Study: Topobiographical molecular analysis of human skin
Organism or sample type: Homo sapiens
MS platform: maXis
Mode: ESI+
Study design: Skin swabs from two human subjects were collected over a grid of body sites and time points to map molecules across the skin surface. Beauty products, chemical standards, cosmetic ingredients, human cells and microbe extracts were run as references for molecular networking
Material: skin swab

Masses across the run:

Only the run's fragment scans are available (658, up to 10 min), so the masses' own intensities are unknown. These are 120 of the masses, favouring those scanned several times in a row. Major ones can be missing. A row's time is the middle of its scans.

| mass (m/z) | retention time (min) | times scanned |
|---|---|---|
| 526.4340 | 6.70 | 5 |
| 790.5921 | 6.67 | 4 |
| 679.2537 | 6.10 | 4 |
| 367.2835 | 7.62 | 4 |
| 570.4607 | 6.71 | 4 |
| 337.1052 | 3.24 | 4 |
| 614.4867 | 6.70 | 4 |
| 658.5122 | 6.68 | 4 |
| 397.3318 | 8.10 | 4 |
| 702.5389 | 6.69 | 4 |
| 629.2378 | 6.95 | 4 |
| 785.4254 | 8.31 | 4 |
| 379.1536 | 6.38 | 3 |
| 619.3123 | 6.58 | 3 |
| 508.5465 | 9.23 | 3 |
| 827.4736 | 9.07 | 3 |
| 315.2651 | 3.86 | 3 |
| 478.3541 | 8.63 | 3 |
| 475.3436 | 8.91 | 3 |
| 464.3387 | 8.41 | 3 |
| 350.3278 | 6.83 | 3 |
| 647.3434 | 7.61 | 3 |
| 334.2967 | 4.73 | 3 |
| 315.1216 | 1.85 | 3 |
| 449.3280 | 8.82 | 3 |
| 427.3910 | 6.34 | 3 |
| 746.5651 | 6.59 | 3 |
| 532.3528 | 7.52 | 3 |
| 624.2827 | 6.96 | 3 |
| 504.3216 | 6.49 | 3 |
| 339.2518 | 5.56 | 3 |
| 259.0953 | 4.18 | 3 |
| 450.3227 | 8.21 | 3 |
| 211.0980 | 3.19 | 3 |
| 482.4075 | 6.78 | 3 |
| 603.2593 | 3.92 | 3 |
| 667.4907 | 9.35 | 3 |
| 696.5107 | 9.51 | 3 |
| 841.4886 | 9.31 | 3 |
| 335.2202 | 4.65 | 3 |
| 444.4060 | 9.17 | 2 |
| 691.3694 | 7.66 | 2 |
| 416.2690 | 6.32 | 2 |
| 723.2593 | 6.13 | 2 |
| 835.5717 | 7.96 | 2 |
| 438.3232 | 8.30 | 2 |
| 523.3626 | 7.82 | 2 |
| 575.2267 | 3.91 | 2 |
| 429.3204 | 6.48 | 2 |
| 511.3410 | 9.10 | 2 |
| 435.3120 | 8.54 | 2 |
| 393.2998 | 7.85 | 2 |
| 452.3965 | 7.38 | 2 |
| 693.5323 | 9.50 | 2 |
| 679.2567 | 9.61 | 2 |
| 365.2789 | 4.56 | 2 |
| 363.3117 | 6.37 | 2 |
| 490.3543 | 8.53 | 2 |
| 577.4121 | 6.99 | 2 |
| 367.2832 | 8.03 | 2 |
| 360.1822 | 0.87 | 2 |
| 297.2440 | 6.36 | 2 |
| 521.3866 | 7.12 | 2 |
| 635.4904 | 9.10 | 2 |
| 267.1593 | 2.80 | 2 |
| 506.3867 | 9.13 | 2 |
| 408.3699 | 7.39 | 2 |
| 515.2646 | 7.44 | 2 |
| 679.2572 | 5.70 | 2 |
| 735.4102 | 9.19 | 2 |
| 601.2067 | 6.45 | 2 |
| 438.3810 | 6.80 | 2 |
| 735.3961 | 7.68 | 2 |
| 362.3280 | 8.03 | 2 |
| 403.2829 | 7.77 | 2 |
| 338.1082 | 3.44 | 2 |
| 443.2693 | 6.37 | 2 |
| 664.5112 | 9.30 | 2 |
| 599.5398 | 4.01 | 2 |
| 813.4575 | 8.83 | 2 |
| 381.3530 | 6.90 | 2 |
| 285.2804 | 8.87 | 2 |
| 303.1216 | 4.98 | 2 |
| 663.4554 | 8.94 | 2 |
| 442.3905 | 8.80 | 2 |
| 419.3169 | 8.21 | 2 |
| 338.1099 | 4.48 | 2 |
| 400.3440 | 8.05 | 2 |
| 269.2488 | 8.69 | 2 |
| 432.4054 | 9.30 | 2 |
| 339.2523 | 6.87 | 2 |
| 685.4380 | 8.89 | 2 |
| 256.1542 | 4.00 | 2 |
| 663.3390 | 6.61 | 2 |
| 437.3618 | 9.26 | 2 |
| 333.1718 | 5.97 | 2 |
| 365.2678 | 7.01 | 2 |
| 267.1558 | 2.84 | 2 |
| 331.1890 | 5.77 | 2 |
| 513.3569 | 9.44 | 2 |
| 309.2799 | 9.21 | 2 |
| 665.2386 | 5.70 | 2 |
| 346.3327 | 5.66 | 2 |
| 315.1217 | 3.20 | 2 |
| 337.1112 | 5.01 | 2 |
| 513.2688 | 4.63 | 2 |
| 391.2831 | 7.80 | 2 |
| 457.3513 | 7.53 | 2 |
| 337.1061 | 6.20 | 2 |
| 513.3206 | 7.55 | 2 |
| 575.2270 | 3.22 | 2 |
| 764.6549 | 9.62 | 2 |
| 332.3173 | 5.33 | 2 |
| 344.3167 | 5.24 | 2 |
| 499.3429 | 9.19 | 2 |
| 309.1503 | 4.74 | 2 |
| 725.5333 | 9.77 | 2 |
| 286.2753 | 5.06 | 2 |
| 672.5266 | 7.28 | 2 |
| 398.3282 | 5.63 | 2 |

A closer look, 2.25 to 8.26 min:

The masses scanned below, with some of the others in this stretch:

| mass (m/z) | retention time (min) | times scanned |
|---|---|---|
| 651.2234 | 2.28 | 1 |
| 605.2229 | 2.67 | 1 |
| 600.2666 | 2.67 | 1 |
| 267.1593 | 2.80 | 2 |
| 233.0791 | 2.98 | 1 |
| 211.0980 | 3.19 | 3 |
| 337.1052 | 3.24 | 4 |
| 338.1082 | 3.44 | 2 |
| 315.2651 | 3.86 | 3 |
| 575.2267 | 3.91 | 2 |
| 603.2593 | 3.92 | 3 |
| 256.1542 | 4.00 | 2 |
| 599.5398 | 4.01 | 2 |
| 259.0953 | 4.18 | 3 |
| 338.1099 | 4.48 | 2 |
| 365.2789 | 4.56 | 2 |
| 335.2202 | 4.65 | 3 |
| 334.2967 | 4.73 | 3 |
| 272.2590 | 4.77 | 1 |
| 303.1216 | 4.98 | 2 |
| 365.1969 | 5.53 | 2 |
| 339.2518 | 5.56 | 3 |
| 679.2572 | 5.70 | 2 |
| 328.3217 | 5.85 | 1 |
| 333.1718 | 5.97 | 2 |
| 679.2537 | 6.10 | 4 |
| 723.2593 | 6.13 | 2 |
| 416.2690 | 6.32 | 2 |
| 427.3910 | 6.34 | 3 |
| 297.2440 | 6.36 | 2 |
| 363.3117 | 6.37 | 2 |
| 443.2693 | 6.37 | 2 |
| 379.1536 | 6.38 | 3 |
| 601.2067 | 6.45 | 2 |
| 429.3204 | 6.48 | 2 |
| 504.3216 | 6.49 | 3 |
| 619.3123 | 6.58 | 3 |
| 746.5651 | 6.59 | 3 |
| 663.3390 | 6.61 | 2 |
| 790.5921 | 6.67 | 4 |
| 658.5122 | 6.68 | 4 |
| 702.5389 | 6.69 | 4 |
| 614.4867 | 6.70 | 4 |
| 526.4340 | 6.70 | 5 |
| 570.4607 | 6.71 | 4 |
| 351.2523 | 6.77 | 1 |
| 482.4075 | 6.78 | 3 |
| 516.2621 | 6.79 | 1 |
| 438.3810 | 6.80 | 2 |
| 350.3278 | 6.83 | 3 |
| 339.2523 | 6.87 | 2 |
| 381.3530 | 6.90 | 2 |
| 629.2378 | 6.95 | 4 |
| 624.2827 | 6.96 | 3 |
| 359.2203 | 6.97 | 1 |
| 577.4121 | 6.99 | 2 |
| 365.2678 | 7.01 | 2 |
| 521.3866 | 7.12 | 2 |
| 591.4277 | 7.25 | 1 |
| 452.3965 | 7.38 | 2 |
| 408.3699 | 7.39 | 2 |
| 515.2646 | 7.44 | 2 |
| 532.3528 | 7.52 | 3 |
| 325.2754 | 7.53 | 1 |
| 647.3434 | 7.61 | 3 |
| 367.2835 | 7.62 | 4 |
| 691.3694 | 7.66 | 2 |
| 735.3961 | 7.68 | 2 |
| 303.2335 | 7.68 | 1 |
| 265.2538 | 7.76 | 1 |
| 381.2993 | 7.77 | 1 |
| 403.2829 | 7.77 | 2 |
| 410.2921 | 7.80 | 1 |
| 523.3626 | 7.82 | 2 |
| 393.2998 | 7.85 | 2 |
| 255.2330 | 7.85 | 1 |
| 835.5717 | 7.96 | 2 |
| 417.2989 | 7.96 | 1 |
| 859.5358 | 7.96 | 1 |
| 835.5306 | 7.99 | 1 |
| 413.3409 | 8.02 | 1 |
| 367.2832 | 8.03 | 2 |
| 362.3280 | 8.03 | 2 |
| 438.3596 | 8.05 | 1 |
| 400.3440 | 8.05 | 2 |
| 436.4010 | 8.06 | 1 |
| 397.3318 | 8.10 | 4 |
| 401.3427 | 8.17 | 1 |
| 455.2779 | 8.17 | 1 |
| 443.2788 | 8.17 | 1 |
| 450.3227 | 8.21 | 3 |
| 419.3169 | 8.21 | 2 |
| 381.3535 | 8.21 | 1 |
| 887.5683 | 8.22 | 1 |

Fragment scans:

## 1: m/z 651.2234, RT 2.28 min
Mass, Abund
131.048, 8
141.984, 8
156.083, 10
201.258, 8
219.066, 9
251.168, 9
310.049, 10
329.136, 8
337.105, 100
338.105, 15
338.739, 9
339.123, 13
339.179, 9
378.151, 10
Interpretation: Ion formula probably C36H36NaO10+. A better scan would help confirm this. Estimated probability 0.76.
Peak formulas, by exact mass: 219.066 C12H11O4+; 131.048 C9H7O+

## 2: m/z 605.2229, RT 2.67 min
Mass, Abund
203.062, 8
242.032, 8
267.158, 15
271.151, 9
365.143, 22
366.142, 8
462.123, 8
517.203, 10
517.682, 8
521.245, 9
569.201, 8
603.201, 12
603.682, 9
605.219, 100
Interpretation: Tentatively Lyoniresinol 9'-glucoside, COc1cc(C2c3c(cc(OC)c(O)c3OC)CC(CO)C2COC2OC(CO)C(O)C(O)C2O)cc(OC)c1O or a related isomer (C28H38O13, [M+Na]+). A better scan would help confirm this. Estimated probability 0.52.

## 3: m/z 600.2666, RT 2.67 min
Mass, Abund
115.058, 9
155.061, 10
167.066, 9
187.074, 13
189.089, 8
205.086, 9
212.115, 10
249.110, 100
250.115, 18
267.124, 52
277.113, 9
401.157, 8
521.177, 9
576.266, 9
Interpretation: Appears at about the same time as scan 2, and the two masses fit one molecule, C28H38O13, as [M+Na]+ there and [M+NH4]+ here. So this ion is probably C28H42NO13+.
Peak formulas, by exact mass: 249.110 C14H17O4+; 205.086 C12H13O3+; 189.089 C12H13O2+; 187.074 C12H11O2+

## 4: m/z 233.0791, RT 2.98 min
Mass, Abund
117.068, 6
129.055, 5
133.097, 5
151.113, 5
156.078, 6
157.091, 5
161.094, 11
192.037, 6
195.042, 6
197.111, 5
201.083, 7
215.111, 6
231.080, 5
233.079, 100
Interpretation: Ion formula probably C11H14NaO4+. Another ion of the same compound would help confirm this.

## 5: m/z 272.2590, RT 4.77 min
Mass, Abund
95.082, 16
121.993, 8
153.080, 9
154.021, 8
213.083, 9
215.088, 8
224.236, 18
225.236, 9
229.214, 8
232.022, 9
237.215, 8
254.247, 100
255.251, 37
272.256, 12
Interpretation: Ion C16H34NO2+, likely [M+H]+ of C16H33NO2; structure open. Estimated probability 0.94.
Peak formulas, by exact mass: 254.247 C16H32NO+ (H2O lost); 229.214 C14H29O2+ (C2H5N lost); 224.236 C15H30N+ (CH4O2 lost)

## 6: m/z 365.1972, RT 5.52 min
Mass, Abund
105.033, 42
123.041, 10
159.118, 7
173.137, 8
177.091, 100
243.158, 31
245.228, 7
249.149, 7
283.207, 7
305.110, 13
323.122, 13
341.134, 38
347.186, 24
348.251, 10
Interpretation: Ion formula probably C20H29O6+. Estimated probability 0.58.
Peak formulas, by exact mass: 347.186 C20H27O5+ (H2O lost); 249.149 C15H21O3+; 243.158 C13H23O4+; 177.091 C11H13O2+; 105.033 C7H5O+

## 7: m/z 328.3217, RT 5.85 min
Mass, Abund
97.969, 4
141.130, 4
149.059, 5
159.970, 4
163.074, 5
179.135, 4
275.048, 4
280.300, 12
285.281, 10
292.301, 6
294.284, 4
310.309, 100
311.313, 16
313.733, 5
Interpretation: The ion is C20H42NO2+. Estimated probability 0.96.
Peak formulas, by exact mass: 310.309 C20H40NO+ (H2O lost); 292.301 C20H38N+ (2 H2O lost); 280.300 C19H38N+ (CH4O2 lost)

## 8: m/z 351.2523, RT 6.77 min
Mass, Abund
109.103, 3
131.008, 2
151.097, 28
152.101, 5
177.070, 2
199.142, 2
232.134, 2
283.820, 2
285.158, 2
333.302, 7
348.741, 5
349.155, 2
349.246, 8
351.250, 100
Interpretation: The ion is C19H36NaO4+. Another ion of the same compound would help confirm this. Estimated probability 0.91.
Peak formulas, by exact mass: 151.097 C6H15O4+

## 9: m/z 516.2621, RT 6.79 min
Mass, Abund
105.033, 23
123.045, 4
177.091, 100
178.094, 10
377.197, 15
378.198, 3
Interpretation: Ion C28H38NO8+, likely [M+NH4]+ of C28H34O8; structure open. Estimated probability 0.91. Likely class: Benzene and substituted derivatives.
Peak formulas, by exact mass: 177.091 C11H13O2+; 105.033 C7H5O+

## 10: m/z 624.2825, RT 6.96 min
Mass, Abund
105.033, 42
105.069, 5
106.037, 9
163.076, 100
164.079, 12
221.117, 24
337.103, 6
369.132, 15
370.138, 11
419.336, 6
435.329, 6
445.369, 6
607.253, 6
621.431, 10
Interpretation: Ion C34H42NO10+, likely [M+NH4]+ of C34H38O10; structure open. Estimated probability 0.90. Likely class: Benzene and substituted derivatives.
Peak formulas, by exact mass: 607.253 C34H39O10+ (NH3 lost); 369.132 C21H21O6+; 337.103 C20H17O5+; 221.117 C13H17O3+; 163.076 C10H11O2+; 105.069 C8H9+; 105.033 C7H5O+

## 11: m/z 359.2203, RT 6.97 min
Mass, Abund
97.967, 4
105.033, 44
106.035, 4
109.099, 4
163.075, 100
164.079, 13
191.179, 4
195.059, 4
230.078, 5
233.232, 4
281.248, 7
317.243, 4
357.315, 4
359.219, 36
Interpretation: Ion formula probably C20H32NaO4+. Another ion of the same compound would help confirm this. Estimated probability 0.84.
Peak formulas, by exact mass: 359.219 C20H32NaO4+ precursor; 191.179 C14H23+; 163.075 C10H11O2+; 105.033 C7H5O+

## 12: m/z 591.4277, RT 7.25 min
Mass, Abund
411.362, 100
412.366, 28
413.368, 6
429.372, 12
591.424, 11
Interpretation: Ion C35H59O7+, likely [M+H]+ of C35H58O7; structure open. Estimated probability 0.95.
Peak formulas, by exact mass: 591.424 C35H59O7+ precursor; 429.372 C29H49O2+; 411.362 C29H47O+
Ranked candidates for C35H58O7 [M+H]+: 0.47 CCC(CCC(C)C1CCC2C3C(=O)C=C4CC(OC5OC(CO)C(O)C(O)C5O)CCC4(C)C3CCC12C)C(C)C; 0.53 none of these

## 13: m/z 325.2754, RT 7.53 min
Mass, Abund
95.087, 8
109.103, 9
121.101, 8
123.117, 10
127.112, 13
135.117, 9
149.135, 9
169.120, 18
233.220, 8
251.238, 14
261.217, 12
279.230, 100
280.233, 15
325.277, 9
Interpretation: Ion formula probably C20H37O3+. Estimated probability 0.81.
Peak formulas, by exact mass: 279.230 C18H31O2+ (C2H6O lost); 251.238 C17H31O+ (C3H6O2 lost); 169.120 C10H17O2+; 135.117 C10H15+; 127.112 C8H15O+; 123.117 C9H15+; 121.101 C9H13+; 95.087 C7H11+

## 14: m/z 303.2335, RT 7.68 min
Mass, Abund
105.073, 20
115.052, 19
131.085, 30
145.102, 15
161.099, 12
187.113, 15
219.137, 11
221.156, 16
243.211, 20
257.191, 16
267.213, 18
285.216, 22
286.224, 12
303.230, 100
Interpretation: Ion formula probably C20H31O2+.

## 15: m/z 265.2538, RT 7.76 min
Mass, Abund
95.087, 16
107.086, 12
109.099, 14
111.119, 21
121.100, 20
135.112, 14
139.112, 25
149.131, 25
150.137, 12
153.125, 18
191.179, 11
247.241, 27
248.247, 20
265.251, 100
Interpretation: The ion is C18H33O+. Estimated probability 0.98.
Peak formulas, by exact mass: 265.251 C18H33O+ precursor; 247.241 C18H31+ (H2O lost); 191.179 C14H23+ (C4H10O lost); 153.125 C10H17O+; 149.131 C11H17+; 139.112 C9H15O+; 121.100 C9H13+; 109.099 C8H13+; 107.086 C8H11+

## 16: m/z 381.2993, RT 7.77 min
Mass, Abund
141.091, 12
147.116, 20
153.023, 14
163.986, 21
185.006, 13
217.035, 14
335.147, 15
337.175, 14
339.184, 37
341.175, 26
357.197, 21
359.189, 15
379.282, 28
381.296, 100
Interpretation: Ion formula probably C23H41O4+. Another ion of the same compound would help confirm this. Some main peaks are unassigned, so the spectrum may be mixed.

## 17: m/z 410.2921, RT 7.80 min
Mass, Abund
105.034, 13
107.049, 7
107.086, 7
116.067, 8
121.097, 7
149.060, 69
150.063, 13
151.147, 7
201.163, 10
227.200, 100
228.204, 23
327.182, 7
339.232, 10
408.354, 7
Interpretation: Ion formula probably C23H40NO5+. Estimated probability 0.60.
Peak formulas, by exact mass: 339.232 C23H31O2+; 227.200 C14H27O2+; 201.163 C15H21+; 151.147 C11H19+; 149.060 C9H9O2+; 107.086 C8H11+; 107.049 C7H7O+; 105.034 C7H5O+

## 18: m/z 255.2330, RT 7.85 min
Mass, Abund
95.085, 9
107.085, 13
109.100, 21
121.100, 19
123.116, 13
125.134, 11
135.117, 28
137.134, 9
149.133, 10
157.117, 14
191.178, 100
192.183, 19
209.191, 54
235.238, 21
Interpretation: A weak lead: FA 14:1 ethyl ester, C16H30O2, [M+H]+. Estimated probability 0.58.
Peak formulas, by exact mass: 209.191 C14H25O+ (C2H6O lost); 191.178 C14H23+; 135.117 C10H15+; 123.116 C9H15+; 121.100 C9H13+; 109.100 C8H13+; 107.085 C8H11+; 95.085 C7H11+

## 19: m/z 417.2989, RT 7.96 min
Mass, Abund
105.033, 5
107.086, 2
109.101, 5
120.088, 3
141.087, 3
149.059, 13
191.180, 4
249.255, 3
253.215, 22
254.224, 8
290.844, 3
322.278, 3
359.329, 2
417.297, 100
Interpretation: Ion formula probably C24H42NaO4+. Another ion of the same compound would help confirm this. Estimated probability 0.63.
Peak formulas, by exact mass: 417.297 C24H42NaO4+ precursor; 191.180 C14H23+; 149.059 C9H9O2+; 141.087 C6H14NaO2+; 109.101 C8H13+; 107.086 C8H11+; 105.033 C7H5O+

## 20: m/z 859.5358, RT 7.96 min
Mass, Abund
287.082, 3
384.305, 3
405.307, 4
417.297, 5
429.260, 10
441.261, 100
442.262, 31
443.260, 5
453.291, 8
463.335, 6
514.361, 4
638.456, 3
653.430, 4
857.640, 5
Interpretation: Ion formula probably C50H76NaO10+. Another ion of the same compound would help confirm this. Estimated probability 0.62.
Peak formulas, by exact mass: 453.291 C27H42NaO4+

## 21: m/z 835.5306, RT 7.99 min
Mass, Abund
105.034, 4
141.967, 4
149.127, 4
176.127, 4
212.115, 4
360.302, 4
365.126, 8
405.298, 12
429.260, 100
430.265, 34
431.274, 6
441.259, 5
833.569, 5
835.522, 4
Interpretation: Ion formula probably C48H76NaO10+. Estimated probability 0.84.
Peak formulas, by exact mass: 835.522 C48H76NaO10+ precursor; 105.034 C7H5O+

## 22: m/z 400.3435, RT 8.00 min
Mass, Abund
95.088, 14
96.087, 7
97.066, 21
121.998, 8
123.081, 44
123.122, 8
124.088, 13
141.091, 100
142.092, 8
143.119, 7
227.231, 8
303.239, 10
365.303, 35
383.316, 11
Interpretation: Ion C23H46NO4+, likely [M+NH4]+ of C23H42O4; structure open. Estimated probability 0.93.
Peak formulas, by exact mass: 383.316 C23H43O4+ (NH3 lost); 365.303 C23H41O3+ (H2O + NH3 lost); 141.091 C8H13O2+; 123.081 C8H11O+; 97.066 C6H9O+

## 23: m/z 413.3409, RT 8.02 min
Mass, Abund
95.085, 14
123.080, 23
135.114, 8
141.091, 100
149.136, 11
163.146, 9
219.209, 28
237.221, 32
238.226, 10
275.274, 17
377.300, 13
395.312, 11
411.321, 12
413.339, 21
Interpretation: Ion formula probably C28H45O2+. Estimated probability 0.69.
Peak formulas, by exact mass: 413.339 C28H45O2+ precursor; 275.274 C20H35+; 237.221 C16H29O+; 219.209 C16H27+; 163.146 C12H19+; 141.091 C8H13O2+; 135.114 C10H15+; 123.080 C8H11O+; 95.085 C7H11+
Ranked candidates for C28H44O2 [M+H]+: 0.24 25-hydroxyvitamin D2, C=C1CCC(O)CC1=CC=C1CCCC2(C)C1CCC2C(C)C=CC(C)C(C)(C)O; 0.10 C=C(O)C(C)CCCC(C)C1CCC2C3CCC4=CC(=O)CCC4(C)C3CCC12C; 0.09 C=C(C)C(C)CC(O)C(C)C1CCC2C3CCC4=CC(=O)CCC4(C)C3CCC12C; 0.57 none of these

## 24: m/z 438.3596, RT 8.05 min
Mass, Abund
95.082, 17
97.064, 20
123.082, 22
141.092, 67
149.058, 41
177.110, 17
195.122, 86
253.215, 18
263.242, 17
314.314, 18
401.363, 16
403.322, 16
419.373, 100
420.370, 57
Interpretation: Ion formula probably C26H48NO4+. Another ion of the same compound would help confirm this. Some main peaks are unassigned, so the spectrum may be mixed.

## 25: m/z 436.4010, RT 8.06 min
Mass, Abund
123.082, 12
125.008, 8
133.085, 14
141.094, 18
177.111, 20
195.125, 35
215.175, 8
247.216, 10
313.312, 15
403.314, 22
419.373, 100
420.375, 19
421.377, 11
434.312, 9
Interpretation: Ion formula probably C24H54NO5+. Estimated probability 0.58.
Peak formulas, by exact mass: 419.373 C24H51O5+ (NH3 lost)
Ranked candidates for C24H50O5 [M+NH4]+: 0.38 2-[2-[2-(2-hexadecoxyethoxy)ethoxy]ethoxy]ethanol, CCCCCCCCCCCCCCCCOCCOCCOCCOCCO; 0.62 none of these

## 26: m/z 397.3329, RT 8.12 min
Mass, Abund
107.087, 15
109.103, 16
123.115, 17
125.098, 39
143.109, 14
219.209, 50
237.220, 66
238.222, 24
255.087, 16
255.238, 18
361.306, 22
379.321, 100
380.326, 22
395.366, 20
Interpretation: Ion formula probably C24H45O4+. Estimated probability 0.81.
Peak formulas, by exact mass: 379.321 C24H43O3+ (H2O lost); 361.306 C24H41O2+ (2 H2O lost); 237.220 C16H29O+; 219.209 C16H27+; 123.115 C9H15+

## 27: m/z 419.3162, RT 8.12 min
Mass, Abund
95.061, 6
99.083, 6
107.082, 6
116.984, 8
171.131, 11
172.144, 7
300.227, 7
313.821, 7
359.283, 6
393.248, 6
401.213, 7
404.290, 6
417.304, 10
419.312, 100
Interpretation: The ion is C24H44NaO4+. Another ion of the same compound would help confirm this.

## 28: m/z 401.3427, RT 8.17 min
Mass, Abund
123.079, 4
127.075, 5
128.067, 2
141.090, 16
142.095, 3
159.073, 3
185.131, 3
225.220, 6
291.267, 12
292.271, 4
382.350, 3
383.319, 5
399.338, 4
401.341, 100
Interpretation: Ion formula probably C27H45O2+.

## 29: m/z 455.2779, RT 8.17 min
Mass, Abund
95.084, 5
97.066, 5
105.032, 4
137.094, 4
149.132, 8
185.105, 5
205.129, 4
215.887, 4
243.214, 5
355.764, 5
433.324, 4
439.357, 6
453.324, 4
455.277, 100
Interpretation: Ion formula probably C26H40NaO5+. Another ion of the same compound would help confirm this.

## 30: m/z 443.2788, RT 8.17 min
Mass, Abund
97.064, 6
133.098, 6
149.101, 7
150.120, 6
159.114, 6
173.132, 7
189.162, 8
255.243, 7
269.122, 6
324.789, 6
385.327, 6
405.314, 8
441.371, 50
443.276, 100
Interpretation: Ion formula probably C25H40NaO5+. Another ion of the same compound would help confirm this.

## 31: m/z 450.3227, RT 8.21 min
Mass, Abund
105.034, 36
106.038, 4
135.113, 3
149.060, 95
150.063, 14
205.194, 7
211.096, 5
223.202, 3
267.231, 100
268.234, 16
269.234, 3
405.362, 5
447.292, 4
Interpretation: Ion C26H44NO5+, likely [M+NH4]+ of C26H40O5; structure open. Estimated probability 0.84.
Peak formulas, by exact mass: 267.231 C17H31O2+; 211.096 C11H15O4+; 205.194 C15H25+; 149.060 C9H9O2+; 105.034 C7H5O+

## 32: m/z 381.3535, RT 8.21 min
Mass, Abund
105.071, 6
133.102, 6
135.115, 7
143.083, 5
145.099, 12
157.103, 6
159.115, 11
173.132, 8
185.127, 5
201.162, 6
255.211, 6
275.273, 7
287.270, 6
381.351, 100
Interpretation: Ion formula probably C28H45+. A better scan would help confirm this. Estimated probability 0.77.
Peak formulas, by exact mass: 381.351 C28H45+ precursor; 287.270 C21H35+ (C7H10 lost); 275.273 C20H35+; 255.211 C19H27+; 201.162 C15H21+; 173.132 C13H17+; 159.115 C12H15+; 145.099 C11H13+; 143.083 C11H11+; 135.115 C10H15+; 133.102 C10H13+; 105.071 C8H9+

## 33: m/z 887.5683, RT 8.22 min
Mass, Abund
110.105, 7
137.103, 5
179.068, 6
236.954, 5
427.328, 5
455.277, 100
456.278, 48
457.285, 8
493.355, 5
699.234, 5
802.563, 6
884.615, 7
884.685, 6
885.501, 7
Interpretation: Comes out with scan 31, and the two masses fit one molecule, C26H40O5, as [M+NH4]+ there and [2M+Na]+ here. So this ion is probably C52H80NaO10+.
Peak formulas, by exact mass: 493.355 C29H49O6+

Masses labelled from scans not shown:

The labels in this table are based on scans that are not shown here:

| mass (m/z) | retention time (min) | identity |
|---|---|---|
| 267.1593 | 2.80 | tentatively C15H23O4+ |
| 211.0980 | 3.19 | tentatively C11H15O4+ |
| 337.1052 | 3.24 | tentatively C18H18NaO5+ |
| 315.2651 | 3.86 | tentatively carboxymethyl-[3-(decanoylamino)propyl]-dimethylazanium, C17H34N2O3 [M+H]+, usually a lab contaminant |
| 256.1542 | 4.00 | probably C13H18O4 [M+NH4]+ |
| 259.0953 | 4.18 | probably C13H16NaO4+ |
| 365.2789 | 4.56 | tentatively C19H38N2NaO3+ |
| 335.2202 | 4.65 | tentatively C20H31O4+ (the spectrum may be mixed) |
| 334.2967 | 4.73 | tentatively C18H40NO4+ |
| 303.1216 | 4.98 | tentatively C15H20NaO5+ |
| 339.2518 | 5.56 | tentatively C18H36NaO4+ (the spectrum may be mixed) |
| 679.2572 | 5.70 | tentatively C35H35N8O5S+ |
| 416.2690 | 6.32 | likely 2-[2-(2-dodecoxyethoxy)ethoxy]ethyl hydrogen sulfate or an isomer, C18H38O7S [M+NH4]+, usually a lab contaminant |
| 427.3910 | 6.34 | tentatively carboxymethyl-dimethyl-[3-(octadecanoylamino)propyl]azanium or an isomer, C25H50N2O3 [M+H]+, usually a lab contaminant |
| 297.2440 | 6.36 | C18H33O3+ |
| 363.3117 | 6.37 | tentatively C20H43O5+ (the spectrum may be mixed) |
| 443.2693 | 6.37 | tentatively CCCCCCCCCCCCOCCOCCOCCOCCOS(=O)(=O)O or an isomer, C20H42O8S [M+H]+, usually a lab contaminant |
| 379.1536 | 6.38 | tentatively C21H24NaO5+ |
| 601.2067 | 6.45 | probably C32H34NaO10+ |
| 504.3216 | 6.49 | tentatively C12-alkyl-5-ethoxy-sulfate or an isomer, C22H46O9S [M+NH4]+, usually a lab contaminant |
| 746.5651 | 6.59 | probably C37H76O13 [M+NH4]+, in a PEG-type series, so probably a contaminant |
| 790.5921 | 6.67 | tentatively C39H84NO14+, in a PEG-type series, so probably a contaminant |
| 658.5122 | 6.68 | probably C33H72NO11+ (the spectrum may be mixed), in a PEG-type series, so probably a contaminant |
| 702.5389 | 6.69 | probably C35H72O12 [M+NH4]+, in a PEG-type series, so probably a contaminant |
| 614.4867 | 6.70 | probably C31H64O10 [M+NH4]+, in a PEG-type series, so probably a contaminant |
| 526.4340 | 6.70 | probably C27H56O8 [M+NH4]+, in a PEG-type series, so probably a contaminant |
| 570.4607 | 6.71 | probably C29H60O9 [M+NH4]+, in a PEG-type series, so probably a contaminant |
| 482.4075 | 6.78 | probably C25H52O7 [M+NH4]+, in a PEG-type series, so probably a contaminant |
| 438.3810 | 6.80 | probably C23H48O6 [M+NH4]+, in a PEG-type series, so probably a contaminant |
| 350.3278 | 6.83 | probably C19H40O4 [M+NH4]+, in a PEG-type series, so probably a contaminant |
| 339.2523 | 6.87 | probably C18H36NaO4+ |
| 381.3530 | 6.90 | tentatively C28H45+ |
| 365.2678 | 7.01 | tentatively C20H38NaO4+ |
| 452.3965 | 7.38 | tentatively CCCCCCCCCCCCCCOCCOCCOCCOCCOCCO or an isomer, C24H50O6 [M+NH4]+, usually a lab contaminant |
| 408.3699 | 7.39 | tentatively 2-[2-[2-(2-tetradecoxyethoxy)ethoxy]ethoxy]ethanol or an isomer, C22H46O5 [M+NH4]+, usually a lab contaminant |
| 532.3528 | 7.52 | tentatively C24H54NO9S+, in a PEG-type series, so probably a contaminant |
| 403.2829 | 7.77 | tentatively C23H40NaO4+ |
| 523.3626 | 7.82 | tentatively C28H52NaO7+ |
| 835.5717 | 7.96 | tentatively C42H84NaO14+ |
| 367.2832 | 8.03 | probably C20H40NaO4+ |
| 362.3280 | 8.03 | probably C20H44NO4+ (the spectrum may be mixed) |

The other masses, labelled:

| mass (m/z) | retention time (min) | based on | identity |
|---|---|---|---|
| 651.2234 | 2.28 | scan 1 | tentatively C36H36NaO10+ |
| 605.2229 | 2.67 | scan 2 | tentatively Lyoniresinol 9'-glucoside or an isomer, C28H38O13 [M+Na]+ |
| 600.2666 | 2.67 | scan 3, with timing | probably [M+NH4]+ of the molecule that gives 605.2229 (tentatively Lyoniresinol 9'-glucoside or an isomer) |
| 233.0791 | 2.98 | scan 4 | tentatively C11H14NaO4+ |
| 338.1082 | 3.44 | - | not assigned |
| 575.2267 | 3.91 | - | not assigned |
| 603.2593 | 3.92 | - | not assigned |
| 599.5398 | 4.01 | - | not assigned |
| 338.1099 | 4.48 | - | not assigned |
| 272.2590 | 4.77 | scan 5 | probably C16H33NO2 [M+H]+ |
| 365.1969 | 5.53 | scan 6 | tentatively C20H29O6+ |
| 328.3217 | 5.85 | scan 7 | C20H42NO2+ |
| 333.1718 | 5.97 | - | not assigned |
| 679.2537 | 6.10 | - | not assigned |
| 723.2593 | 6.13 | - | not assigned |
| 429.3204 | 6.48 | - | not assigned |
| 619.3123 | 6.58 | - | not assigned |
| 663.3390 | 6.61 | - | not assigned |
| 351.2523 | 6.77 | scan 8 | probably C19H36NaO4+ |
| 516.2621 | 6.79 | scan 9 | probably C28H34O8 [M+NH4]+ |
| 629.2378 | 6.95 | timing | probably [M+Na]+ of the molecule that gives 624.2827 (C34H38O10) |
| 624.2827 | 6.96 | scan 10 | probably C34H38O10 [M+NH4]+ |
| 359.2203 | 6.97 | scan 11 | tentatively C20H32NaO4+ |
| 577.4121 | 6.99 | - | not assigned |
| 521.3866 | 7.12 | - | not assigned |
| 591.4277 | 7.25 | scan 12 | probably C35H58O7 [M+H]+ |
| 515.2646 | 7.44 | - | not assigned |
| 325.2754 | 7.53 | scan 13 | tentatively C20H37O3+ |
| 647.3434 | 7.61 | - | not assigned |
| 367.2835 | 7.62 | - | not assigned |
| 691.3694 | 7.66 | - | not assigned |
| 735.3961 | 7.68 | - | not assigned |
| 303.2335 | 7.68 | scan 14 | tentatively C20H31O2+ |
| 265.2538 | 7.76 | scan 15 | C18H33O+ |
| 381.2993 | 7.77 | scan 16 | tentatively C23H41O4+ (the spectrum may be mixed) |
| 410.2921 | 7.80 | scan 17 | tentatively C23H40NO5+ |
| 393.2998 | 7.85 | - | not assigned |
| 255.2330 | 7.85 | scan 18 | tentatively FA 14:1 ethyl ester, C16H30O2 [M+H]+ |
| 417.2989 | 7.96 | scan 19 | tentatively C24H42NaO4+ |
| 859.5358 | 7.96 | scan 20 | tentatively C50H76NaO10+ |
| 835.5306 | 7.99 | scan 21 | tentatively C48H76NaO10+ |
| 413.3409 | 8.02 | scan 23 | tentatively C28H45O2+ |
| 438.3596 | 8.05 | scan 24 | tentatively C26H48NO4+ (the spectrum may be mixed) |
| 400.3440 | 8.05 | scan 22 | probably C23H42O4 [M+NH4]+ |
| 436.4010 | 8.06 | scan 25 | tentatively C24H54NO5+ |
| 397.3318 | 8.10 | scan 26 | tentatively C24H45O4+ |
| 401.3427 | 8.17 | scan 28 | tentatively C27H45O2+ |
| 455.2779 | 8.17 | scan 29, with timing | probably [M+Na]+ of the molecule that gives 450.3227 (C26H40O5) |
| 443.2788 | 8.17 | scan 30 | tentatively C25H40NaO5+ |
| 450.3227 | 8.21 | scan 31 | probably C26H40O5 [M+NH4]+ |
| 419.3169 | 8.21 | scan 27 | probably C24H44NaO4+ |
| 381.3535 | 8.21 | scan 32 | tentatively C28H45+ |
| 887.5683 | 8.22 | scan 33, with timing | probably [2M+Na]+ of the molecule that gives 450.3227 (C26H40O5) |

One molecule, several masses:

- At 2.67 min, 2 masses probably come from one molecule, tentatively Lyoniresinol 9'-glucoside or an isomer (C28H38O13): 605.2229 [M+Na]+ and 600.2666 [M+NH4]+.
- At 6.96 min, 2 masses probably come from one molecule, C34H38O10: 624.2827 [M+NH4]+ and 629.2378 [M+Na]+.
- At 8.21 min, 3 masses probably come from one molecule, C26H40O5: 450.3227 [M+NH4]+, 455.2779 [M+Na]+ and 887.5683 [2M+Na]+.